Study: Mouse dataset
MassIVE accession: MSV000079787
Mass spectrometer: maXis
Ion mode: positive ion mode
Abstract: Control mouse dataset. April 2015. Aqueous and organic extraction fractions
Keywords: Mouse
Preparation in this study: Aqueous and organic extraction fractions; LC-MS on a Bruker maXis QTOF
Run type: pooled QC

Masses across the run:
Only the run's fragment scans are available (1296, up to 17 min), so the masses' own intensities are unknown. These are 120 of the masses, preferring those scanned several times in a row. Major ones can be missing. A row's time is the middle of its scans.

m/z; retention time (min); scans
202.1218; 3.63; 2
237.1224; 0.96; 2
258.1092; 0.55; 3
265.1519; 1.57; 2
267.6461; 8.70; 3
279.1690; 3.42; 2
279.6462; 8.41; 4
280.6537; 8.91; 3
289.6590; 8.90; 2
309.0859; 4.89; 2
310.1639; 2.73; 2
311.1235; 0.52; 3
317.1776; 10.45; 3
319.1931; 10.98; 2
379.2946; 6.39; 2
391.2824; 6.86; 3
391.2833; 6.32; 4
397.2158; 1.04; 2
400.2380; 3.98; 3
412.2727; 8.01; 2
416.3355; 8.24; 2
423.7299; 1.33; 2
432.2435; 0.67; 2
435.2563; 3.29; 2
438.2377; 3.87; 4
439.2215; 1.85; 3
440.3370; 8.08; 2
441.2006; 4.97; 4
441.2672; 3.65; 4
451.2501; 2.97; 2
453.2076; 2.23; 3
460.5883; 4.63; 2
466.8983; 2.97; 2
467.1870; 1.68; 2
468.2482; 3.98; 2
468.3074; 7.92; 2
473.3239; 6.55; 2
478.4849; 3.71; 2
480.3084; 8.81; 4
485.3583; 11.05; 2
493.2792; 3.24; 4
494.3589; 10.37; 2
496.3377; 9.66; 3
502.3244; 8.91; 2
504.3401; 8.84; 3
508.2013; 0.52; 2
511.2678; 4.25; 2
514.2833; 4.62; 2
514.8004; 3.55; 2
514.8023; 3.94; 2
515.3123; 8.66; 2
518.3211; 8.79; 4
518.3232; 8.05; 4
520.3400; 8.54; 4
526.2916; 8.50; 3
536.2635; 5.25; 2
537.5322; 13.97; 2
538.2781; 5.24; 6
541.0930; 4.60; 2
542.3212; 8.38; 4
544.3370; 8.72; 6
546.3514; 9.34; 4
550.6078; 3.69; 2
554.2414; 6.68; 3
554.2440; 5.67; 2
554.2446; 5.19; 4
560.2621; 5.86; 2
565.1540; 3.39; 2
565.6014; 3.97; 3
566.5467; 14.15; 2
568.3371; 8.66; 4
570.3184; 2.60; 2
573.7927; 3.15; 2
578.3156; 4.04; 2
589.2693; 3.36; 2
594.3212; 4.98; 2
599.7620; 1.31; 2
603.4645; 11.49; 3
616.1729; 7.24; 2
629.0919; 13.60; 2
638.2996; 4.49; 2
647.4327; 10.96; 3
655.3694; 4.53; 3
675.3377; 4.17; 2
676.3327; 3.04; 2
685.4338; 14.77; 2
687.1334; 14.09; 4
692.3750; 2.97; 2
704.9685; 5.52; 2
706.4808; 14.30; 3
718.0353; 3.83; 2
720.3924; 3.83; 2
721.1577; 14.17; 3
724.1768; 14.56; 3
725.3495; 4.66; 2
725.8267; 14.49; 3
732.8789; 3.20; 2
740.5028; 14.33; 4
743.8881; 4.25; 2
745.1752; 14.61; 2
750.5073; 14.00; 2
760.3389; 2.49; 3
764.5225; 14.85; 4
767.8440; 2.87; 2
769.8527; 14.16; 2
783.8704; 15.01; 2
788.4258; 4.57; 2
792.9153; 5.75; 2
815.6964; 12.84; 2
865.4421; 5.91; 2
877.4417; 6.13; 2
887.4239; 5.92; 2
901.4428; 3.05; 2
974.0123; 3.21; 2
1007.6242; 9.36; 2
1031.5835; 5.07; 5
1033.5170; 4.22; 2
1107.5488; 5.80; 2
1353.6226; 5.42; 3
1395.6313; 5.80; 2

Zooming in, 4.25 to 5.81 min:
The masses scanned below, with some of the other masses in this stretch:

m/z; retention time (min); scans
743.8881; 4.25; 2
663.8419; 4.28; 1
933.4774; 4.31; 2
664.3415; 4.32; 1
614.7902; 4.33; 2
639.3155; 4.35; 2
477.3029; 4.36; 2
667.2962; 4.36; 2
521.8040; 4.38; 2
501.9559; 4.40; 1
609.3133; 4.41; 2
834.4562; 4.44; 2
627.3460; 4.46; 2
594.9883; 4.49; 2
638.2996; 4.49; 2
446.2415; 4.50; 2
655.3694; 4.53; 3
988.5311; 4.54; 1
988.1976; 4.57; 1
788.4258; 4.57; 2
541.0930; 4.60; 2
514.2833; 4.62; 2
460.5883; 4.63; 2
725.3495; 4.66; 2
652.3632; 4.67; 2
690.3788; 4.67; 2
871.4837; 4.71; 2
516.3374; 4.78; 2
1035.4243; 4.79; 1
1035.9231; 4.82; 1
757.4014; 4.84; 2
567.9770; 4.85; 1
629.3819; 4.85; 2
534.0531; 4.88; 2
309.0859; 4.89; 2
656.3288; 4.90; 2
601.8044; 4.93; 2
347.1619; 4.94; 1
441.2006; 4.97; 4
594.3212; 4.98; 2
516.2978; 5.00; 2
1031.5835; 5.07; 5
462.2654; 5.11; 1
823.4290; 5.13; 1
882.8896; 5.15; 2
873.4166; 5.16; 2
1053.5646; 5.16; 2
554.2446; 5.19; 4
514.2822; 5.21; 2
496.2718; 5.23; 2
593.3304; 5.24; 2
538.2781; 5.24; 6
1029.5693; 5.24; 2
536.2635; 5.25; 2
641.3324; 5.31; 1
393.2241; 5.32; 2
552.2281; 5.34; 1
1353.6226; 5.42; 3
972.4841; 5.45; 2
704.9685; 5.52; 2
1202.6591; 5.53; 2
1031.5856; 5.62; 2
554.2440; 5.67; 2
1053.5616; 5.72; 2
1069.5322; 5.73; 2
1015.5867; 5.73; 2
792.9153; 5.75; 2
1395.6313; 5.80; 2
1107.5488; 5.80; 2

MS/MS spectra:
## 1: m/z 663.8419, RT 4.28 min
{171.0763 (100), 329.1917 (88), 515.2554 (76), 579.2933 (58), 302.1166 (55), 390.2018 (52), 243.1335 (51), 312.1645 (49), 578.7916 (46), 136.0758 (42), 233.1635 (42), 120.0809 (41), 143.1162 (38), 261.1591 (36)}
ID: Low-mass fragments fit 136.0758 C8H10NO+, 120.0809 C8H10N+. Commonly read as 136.0758 (tyrosine immonium), 120.0809 (phenylalanine immonium), though other structures fit.

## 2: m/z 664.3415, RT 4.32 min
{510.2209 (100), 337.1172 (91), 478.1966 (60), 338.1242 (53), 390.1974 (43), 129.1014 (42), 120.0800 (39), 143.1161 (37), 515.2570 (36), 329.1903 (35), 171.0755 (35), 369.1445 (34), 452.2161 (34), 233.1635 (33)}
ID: Low-mass fragments fit 171.0755 C7H11N2O3+, 120.0800 C8H10N+. Commonly read as 120.0800 (phenylalanine immonium), though other structures fit.

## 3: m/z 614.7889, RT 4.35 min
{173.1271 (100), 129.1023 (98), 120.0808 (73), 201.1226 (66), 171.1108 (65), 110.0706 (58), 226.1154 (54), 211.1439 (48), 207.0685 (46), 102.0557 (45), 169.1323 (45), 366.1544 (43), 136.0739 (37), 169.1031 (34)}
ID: Low-mass fragments fit 120.0808 C8H10N+, 102.0557 C4H8NO2+. Commonly read as 120.0808 (phenylalanine immonium), though other structures fit.

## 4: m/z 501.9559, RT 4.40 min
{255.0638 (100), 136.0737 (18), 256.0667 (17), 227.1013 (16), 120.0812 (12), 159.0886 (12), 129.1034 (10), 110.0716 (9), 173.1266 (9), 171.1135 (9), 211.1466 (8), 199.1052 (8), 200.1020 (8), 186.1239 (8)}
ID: Low-mass fragments fit 120.0812 C8H10N+.

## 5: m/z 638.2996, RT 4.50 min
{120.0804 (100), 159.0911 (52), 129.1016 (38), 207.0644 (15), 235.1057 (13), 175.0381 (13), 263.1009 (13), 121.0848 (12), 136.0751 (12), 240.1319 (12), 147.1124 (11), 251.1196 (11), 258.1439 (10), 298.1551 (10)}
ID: Low-mass fragments fit 159.0911 C10H11N2+, 120.0804 C8H10N+. Commonly read as 159.0911 (tryptophan immonium), 120.0804 (phenylalanine immonium), though other structures fit.

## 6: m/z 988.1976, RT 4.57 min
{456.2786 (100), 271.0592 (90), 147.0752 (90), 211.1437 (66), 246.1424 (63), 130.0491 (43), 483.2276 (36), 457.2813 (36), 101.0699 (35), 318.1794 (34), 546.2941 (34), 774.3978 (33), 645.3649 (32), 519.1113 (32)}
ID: Low-mass fragments fit 147.0752 C5H11N2O3+, 130.0491 C5H8NO3+, 101.0699 C4H9N2O+.

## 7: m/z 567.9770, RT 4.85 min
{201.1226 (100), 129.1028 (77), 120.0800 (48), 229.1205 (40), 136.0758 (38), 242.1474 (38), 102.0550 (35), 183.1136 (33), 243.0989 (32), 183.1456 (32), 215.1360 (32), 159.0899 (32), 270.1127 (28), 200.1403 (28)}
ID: Low-mass fragments fit 136.0758 C8H10NO+, 120.0800 C8H10N+, 102.0550 C4H8NO2+. Commonly read as 136.0758 (tyrosine immonium), 120.0800 (phenylalanine immonium), though other structures fit.

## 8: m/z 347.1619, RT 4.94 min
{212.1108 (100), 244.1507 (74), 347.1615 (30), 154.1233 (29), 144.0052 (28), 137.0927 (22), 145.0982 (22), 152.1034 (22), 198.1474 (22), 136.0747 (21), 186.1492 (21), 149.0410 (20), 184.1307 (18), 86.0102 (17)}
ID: Unassigned.

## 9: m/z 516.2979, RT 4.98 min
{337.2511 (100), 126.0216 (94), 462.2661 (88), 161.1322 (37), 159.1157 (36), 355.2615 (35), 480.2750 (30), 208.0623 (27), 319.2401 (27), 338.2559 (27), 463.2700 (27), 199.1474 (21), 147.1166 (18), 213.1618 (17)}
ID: Likely formula C26H45NO7S ([M+H]+, ion C26H46NO7S+). Class: Steroids and steroid derivatives.
Peaks:
126.0216 C2H8NO3S+
147.1166 C11H15+
159.1157 C12H15+
161.1322 C12H17+
199.1474 C15H19+
208.0623 C7H14NO4S+
213.1618 C16H21+
319.2401 C24H31+
337.2511 C24H33O+
355.2615 C24H35O2+
462.2661 C26H40NO4S+ (loss of 3 H2O)
480.2750 C26H42NO5S+ (loss of 2 H2O)

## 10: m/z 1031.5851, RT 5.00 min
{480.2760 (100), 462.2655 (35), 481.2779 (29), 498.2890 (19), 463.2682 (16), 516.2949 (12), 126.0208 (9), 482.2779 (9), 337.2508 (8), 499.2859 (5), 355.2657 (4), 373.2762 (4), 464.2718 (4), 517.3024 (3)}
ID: The ion is C52H91N2O14S2+. Class: Steroids and steroid derivatives.
Peaks:
355.2657 C21H39O2S+
373.2762 C21H41O3S+

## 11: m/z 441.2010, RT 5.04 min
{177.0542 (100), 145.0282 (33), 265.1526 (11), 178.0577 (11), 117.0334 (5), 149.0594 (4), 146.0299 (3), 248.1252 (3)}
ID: [M+H]+, C24H28N2O6, c1(C=CC(=O)NCCCCNC(=O)C=Cc2ccc(O)c(OC)c2)ccc(O)c(OC)c1, Diferuloyl putrescine [level 2]. Class: Benzenoids / Phenols.
Peaks:
117.0334 C8H5O+
145.0282 C9H5O2+
149.0594 C9H9O2+ from *C=Cc1ccc(O)c(OC)c1
177.0542 C10H9O3+ feruloyl acylium
265.1526 C14H21N2O3+ from *NCCCCNC(=O)C=Cc1ccc(O)c(OC)c1

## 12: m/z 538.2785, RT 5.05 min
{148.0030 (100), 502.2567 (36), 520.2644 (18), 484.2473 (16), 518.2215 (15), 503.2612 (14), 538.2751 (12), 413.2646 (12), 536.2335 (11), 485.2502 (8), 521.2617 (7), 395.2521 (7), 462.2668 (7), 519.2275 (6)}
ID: Likely formula C26H45NO7S ([M+Na]+, ion C26H45NNaO7S+). Class: Steroids and steroid derivatives.
Peaks:
413.2646 C24H38NaO4+ (loss of C2H7NO3S)
462.2668 C26H40NO4S+
538.2751 C26H45NNaO7S+ precursor

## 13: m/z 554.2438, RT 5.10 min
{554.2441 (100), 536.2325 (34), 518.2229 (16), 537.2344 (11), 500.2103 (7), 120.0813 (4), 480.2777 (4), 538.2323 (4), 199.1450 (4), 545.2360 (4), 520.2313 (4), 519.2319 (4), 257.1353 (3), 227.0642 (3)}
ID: Neutral losses: H2O to 536.2325, 2 H2O to 518.2229, 3 H2O to 500.2103. Low-mass fragments fit 120.0813 C8H10N+.

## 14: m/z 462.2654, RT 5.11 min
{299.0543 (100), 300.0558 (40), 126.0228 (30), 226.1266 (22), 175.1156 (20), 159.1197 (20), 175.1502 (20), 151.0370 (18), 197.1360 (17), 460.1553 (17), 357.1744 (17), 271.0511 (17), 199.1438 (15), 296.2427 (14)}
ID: Not annotated.

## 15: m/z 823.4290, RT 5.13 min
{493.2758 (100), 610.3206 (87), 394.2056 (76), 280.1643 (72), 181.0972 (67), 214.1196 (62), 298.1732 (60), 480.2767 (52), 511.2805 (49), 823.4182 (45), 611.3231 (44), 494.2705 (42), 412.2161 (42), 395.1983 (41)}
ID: Unassigned.

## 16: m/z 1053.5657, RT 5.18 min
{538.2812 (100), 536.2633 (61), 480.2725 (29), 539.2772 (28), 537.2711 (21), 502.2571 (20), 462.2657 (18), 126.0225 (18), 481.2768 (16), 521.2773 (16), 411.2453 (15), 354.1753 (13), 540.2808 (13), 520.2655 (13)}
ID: Appears at about the same time as scan 12, and the two masses fit one molecule, C26H45NO7S, as [M+Na]+ there and [2M+Na]+ here. So this ion is probably C52H90N2NaO14S2+.

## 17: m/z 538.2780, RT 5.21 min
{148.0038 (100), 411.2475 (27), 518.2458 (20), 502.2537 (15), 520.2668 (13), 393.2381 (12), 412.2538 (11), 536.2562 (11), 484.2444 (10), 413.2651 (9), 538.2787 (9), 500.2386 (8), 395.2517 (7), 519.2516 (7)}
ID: Likely formula C26H45NO7S ([M+Na]+, ion C26H45NNaO7S+). Class: Steroids and steroid derivatives.
Candidates for C26H45NO7S [M+Na]+, with the chance of each:
taurohyocholic acid, CC(CCC(=O)NCCS(=O)(=O)O)C1CCC2C3C(O)C(O)C4CC(O)CCC4(C)C3CCC12C: 0.16
Taurocholic acid, CC(CCC(=O)NCCS(=O)(=O)O)C1CCC2C3C(O)CC4CC(O)CCC4(C)C3CC(O)C12C: 0.12
CC(CCC(=O)NCCS(=O)(=O)O)C1CCC2C3CC(O)C4CC(O)CCC4(C)C3CC(O)C12C: 0.04
CC(CCC(=O)NCCS(=O)(=O)O)C1CCC2C3C(O)CC4CC(O)CCC4(C)C3C(O)CC12C: 0.03
not listed: 0.65
Peaks:
148.0038 C2H7NNaO3S+
413.2651 C24H38NaO4+ (loss of C2H7NO3S)
520.2668 C26H43NNaO6S+ (loss of H2O)
538.2787 C26H45NNaO7S+ precursor

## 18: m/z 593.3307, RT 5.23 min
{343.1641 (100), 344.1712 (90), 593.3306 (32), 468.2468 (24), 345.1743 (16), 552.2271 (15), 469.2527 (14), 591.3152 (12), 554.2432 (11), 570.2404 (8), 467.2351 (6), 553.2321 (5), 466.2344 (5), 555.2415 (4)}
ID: Likely formula C33H44N4O6 ([M+H]+, ion C33H45N4O6+). Class: Tetrapyrroles and derivatives.
Candidates for C33H44N4O6 [M+H]+, with the chance of each:
CCC1=C(C)C(=O)NC1CC1=NC(=Cc2[nH]c(CC3NC(=O)C(CC)C3C)c(C)c2CCC(=O)O)C(CCC(=O)O)=C1C (in silico): 0.12
CCC=C(C)C(Cc1[nH]c(C=C2N=C(CC3NC(=O)C(C)=C3CC)C(C)=C2CCC(=O)O)c(CCC(=O)O)c1C)NC=O: 0.04
not listed: 0.84
Peaks:
343.1641 C19H23N2O4+
344.1712 C19H24N2O4+•
468.2468 C26H34N3O5+ (loss of C7H11NO)
469.2527 C26H35N3O5+•
593.3306 C33H45N4O6+ precursor

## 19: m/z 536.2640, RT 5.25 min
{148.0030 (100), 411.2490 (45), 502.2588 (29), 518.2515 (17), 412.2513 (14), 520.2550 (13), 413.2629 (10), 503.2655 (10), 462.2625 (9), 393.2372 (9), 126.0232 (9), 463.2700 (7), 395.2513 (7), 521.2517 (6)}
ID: Likely formula C26H43NO7S ([M+Na]+, ion C26H43NNaO7S+). A better scan would help confirm this.
Candidates for C26H43NO7S [M+Na]+, with the chance of each:
7-oxo-taurodeoxycholate, CC(CCC(=O)NCCS(=O)(=O)O)C1CCC2C3C(=O)CC4CC(O)CCC4(C)C3CC(O)C12C: 0.21
CC(CCC(=O)NCCS(=O)(=O)O)C1CCC2C3C(=O)C(O)C4CC(O)CCC4(C)C3CCC12C (in silico): 0.06
not listed: 0.73
Peaks:
411.2490 C24H36NaO4+ (loss of C2H7NO3S)
413.2629 C24H38NaO4+ (loss of C2H5NO3S)
462.2625 C24H41NNaO4S+ (loss of C2H2O3)
518.2515 C26H41NNaO6S+ (loss of H2O)

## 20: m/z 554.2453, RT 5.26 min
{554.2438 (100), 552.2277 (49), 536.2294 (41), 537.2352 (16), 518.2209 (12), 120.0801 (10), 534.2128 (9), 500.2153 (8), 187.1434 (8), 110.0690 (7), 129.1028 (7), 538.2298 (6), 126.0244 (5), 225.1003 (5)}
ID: Neutral losses: 3 H2O to 500.2153. Low-mass fragments fit 120.0801 C8H10N+. Commonly read as 120.0801 (phenylalanine immonium), though other structures fit.

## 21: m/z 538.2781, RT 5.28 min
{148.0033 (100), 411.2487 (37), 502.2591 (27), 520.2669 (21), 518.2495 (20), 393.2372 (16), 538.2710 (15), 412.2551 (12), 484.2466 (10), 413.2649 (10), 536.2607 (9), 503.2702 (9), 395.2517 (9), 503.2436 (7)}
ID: Likely formula C26H45NO7S ([M+Na]+, ion C26H45NNaO7S+). Class: Steroids and steroid derivatives.
Candidates for C26H45NO7S [M+Na]+, with the chance of each:
taurohyocholic acid, CC(CCC(=O)NCCS(=O)(=O)O)C1CCC2C3C(O)C(O)C4CC(O)CCC4(C)C3CCC12C: 0.16
Taurocholic acid, CC(CCC(=O)NCCS(=O)(=O)O)C1CCC2C3C(O)CC4CC(O)CCC4(C)C3CC(O)C12C: 0.12
CC(CCC(=O)NCCS(=O)(=O)O)C1CCC2C3CC(O)C4CC(O)CCC4(C)C3CC(O)C12C: 0.04
CC(CCC(=O)NCCS(=O)(=O)O)C1CCC2C3C(O)CC4CC(O)CCC4(C)C3C(O)CC12C: 0.03
not listed: 0.65
Peaks:
413.2649 C24H38NaO4+ (loss of C2H7NO3S)
520.2669 C26H43NNaO6S+ (loss of H2O)

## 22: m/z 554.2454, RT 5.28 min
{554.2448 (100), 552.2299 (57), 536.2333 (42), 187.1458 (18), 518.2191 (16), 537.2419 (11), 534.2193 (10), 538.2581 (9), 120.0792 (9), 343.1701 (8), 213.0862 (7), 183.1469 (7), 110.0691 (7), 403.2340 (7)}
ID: Neutral losses: H2O to 536.2333. Ranked ion formulas (unconfirmed): C27H37N3NaO8+, score 0.22.

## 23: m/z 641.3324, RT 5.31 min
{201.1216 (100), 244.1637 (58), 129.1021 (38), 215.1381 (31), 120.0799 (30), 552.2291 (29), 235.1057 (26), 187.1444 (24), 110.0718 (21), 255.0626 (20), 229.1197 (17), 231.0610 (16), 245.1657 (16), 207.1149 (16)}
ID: Low-mass fragments fit 120.0799 C8H10N+. Commonly read as 120.0799 (phenylalanine immonium), though other structures fit.

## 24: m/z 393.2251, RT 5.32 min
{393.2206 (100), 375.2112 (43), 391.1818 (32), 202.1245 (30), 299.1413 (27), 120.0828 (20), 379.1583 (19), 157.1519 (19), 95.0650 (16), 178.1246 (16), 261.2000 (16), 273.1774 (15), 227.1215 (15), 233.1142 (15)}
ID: Tentative composition C20H34NaO6+. A better scan would help confirm this. Some main peaks are unassigned, so the spectrum may be mixed.

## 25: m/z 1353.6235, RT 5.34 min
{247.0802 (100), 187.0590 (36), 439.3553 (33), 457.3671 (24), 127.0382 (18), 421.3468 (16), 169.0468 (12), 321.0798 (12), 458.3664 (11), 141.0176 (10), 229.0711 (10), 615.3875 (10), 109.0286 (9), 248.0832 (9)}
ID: Likely formula C63H100O31 ([M+H]+, ion C63H101O31+). Class: Organooxygen compounds.
Candidates for C63H100O31 [M+H]+, with the chance of each:
CC(=O)OCC1OC(OC2C(O)COC(OC3C(O)C(C)(C)CC4C5=CCC6C7(C)CCC(OC8OC(C(=O)O)C(O)C(O)C8OC8OC(CO)C(O)C(O)C8OC8OC(CO)C(O)C(O)C8O)C(C)(CO)C7CCC6(C)C5(C)CCC43C)C2O)C(O)C(OC(C)=O)C1O (in silico): 0.10
CC(=O)OCC1OC(OC2C(O)COC(OC3C(O)C(C)(C)CC4C5=CCC6C7(C)CCC(OC8OC(C(=O)O)C(O)C(O)C8OC8OC(CO)C(O)C(O)C8OC8OC(CO)C(O)C(O)C8O)C(C)(CO)C7CCC6(C)C5(C)CCC43C)C2O)C(O)C(O)C1OC(C)=O (in silico): 0.06
not listed: 0.84
Peaks:
109.0286 C6H5O2+
127.0382 C6H7O3+
141.0176 C6H5O4+
187.0590 C8H11O5+
229.0711 C10H13O6+
247.0802 C10H15O7+
321.0798 C12H17O10+
421.3468 C30H45O+
439.3553 C30H47O2+
457.3671 C30H49O3+

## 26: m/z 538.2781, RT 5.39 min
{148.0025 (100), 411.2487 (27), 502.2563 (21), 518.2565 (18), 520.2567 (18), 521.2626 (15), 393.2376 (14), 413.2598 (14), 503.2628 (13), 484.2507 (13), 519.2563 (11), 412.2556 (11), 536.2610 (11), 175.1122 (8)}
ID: Likely formula C26H45NO7S ([M+Na]+, ion C26H45NNaO7S+). Class: Steroids and steroid derivatives.
Candidates for C26H45NO7S [M+Na]+, with the chance of each:
taurohyocholic acid, CC(CCC(=O)NCCS(=O)(=O)O)C1CCC2C3C(O)C(O)C4CC(O)CCC4(C)C3CCC12C: 0.16
Taurocholic acid, CC(CCC(=O)NCCS(=O)(=O)O)C1CCC2C3C(O)CC4CC(O)CCC4(C)C3CC(O)C12C: 0.12
CC(CCC(=O)NCCS(=O)(=O)O)C1CCC2C3CC(O)C4CC(O)CCC4(C)C3CC(O)C12C: 0.04
CC(CCC(=O)NCCS(=O)(=O)O)C1CCC2C3C(O)CC4CC(O)CCC4(C)C3C(O)CC12C: 0.03
not listed: 0.65
Peaks:
175.1122 C12H15O+
413.2598 C22H39NO4S+•

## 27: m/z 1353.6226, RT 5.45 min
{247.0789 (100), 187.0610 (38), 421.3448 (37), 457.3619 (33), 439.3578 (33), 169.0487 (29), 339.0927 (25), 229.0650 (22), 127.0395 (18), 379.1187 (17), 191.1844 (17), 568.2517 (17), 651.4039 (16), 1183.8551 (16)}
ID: Tentative composition C63H101O31+. A better scan would help confirm this.

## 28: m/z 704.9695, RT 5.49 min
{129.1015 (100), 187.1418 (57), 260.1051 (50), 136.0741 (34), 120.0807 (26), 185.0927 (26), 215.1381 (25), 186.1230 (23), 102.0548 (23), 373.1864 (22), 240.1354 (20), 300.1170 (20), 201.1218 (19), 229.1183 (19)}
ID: Low-mass fragments fit 120.0807 C8H10N+, 102.0548 C4H8NO2+. Commonly read as 120.0807 (phenylalanine immonium), though other structures fit.

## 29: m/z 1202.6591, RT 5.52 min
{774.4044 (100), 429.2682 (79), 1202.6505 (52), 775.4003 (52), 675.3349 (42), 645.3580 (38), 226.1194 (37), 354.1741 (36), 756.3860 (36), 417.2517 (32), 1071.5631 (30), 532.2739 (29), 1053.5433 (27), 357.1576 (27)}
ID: No confident match or formula.

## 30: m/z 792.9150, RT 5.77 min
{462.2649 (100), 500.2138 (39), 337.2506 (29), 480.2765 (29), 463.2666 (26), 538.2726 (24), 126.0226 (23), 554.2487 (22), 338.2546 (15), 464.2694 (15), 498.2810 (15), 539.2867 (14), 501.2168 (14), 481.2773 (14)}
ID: No confident match or formula.

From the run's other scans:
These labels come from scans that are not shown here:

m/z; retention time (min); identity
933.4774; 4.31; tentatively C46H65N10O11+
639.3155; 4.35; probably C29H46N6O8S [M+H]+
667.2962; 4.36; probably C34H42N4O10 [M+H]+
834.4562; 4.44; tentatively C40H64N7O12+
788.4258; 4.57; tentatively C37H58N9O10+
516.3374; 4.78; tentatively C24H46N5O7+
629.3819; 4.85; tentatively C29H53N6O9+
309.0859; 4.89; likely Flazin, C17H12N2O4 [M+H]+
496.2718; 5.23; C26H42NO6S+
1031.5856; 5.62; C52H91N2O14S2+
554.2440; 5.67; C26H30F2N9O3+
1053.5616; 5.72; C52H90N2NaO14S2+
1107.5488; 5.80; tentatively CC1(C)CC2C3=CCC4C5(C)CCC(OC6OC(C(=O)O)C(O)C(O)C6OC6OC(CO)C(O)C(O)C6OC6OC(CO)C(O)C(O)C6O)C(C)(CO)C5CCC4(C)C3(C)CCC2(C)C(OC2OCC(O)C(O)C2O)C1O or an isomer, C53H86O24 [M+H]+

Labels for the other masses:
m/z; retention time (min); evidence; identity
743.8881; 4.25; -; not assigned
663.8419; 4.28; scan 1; not assigned
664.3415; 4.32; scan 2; not assigned
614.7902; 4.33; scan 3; not assigned
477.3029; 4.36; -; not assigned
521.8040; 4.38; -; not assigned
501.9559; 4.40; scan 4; not assigned
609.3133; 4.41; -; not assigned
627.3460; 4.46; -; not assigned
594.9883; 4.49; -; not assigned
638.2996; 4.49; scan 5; not assigned
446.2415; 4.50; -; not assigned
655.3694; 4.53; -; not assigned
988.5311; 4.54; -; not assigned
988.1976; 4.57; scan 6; not assigned
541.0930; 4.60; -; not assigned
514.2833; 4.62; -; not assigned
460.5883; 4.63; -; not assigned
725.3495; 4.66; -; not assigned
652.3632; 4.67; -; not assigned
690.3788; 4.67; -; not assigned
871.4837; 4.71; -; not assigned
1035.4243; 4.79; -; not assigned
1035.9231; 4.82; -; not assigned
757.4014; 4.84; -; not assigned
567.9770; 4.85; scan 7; not assigned
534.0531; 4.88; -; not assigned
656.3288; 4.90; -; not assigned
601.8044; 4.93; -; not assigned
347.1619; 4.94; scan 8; not assigned
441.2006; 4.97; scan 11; putatively Diferuloyl putrescine, C24H28N2O6 [M+H]+
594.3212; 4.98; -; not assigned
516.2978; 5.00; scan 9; probably C26H45NO7S [M+H]+
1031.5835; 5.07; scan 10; C52H91N2O14S2+
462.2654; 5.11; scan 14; not assigned
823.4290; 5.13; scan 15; not assigned
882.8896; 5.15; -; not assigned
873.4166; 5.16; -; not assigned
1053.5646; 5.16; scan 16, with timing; probably [2M+Na]+ of the molecule that gives 538.2781 (C26H45NO7S)
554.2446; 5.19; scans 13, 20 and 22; not assigned
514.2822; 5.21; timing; probably [M+H]+ of the molecule that gives 536.2635 (C26H43NO7S)
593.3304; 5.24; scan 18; probably C33H44N4O6 [M+H]+
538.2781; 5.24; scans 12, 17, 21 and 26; probably C26H45NO7S [M+Na]+
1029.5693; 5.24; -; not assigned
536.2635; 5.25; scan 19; probably C26H43NO7S [M+Na]+
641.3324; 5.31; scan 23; not assigned
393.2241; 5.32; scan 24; tentatively C20H34NaO6+ (the spectrum may be mixed)
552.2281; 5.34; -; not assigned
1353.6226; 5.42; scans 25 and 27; probably C63H100O31 [M+H]+
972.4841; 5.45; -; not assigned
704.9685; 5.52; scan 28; not assigned
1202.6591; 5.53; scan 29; not assigned
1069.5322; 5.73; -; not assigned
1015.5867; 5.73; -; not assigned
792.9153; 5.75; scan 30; not assigned
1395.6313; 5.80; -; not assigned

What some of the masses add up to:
- At 5.24 min, 2 masses probably come from one molecule, C26H45NO7S: 538.2781 [M+Na]+ and 1053.5646 [2M+Na]+.
- At 5.25 min, 2 masses probably come from one molecule, C26H43NO7S: 536.2635 [M+Na]+ and 514.2822 [M+H]+.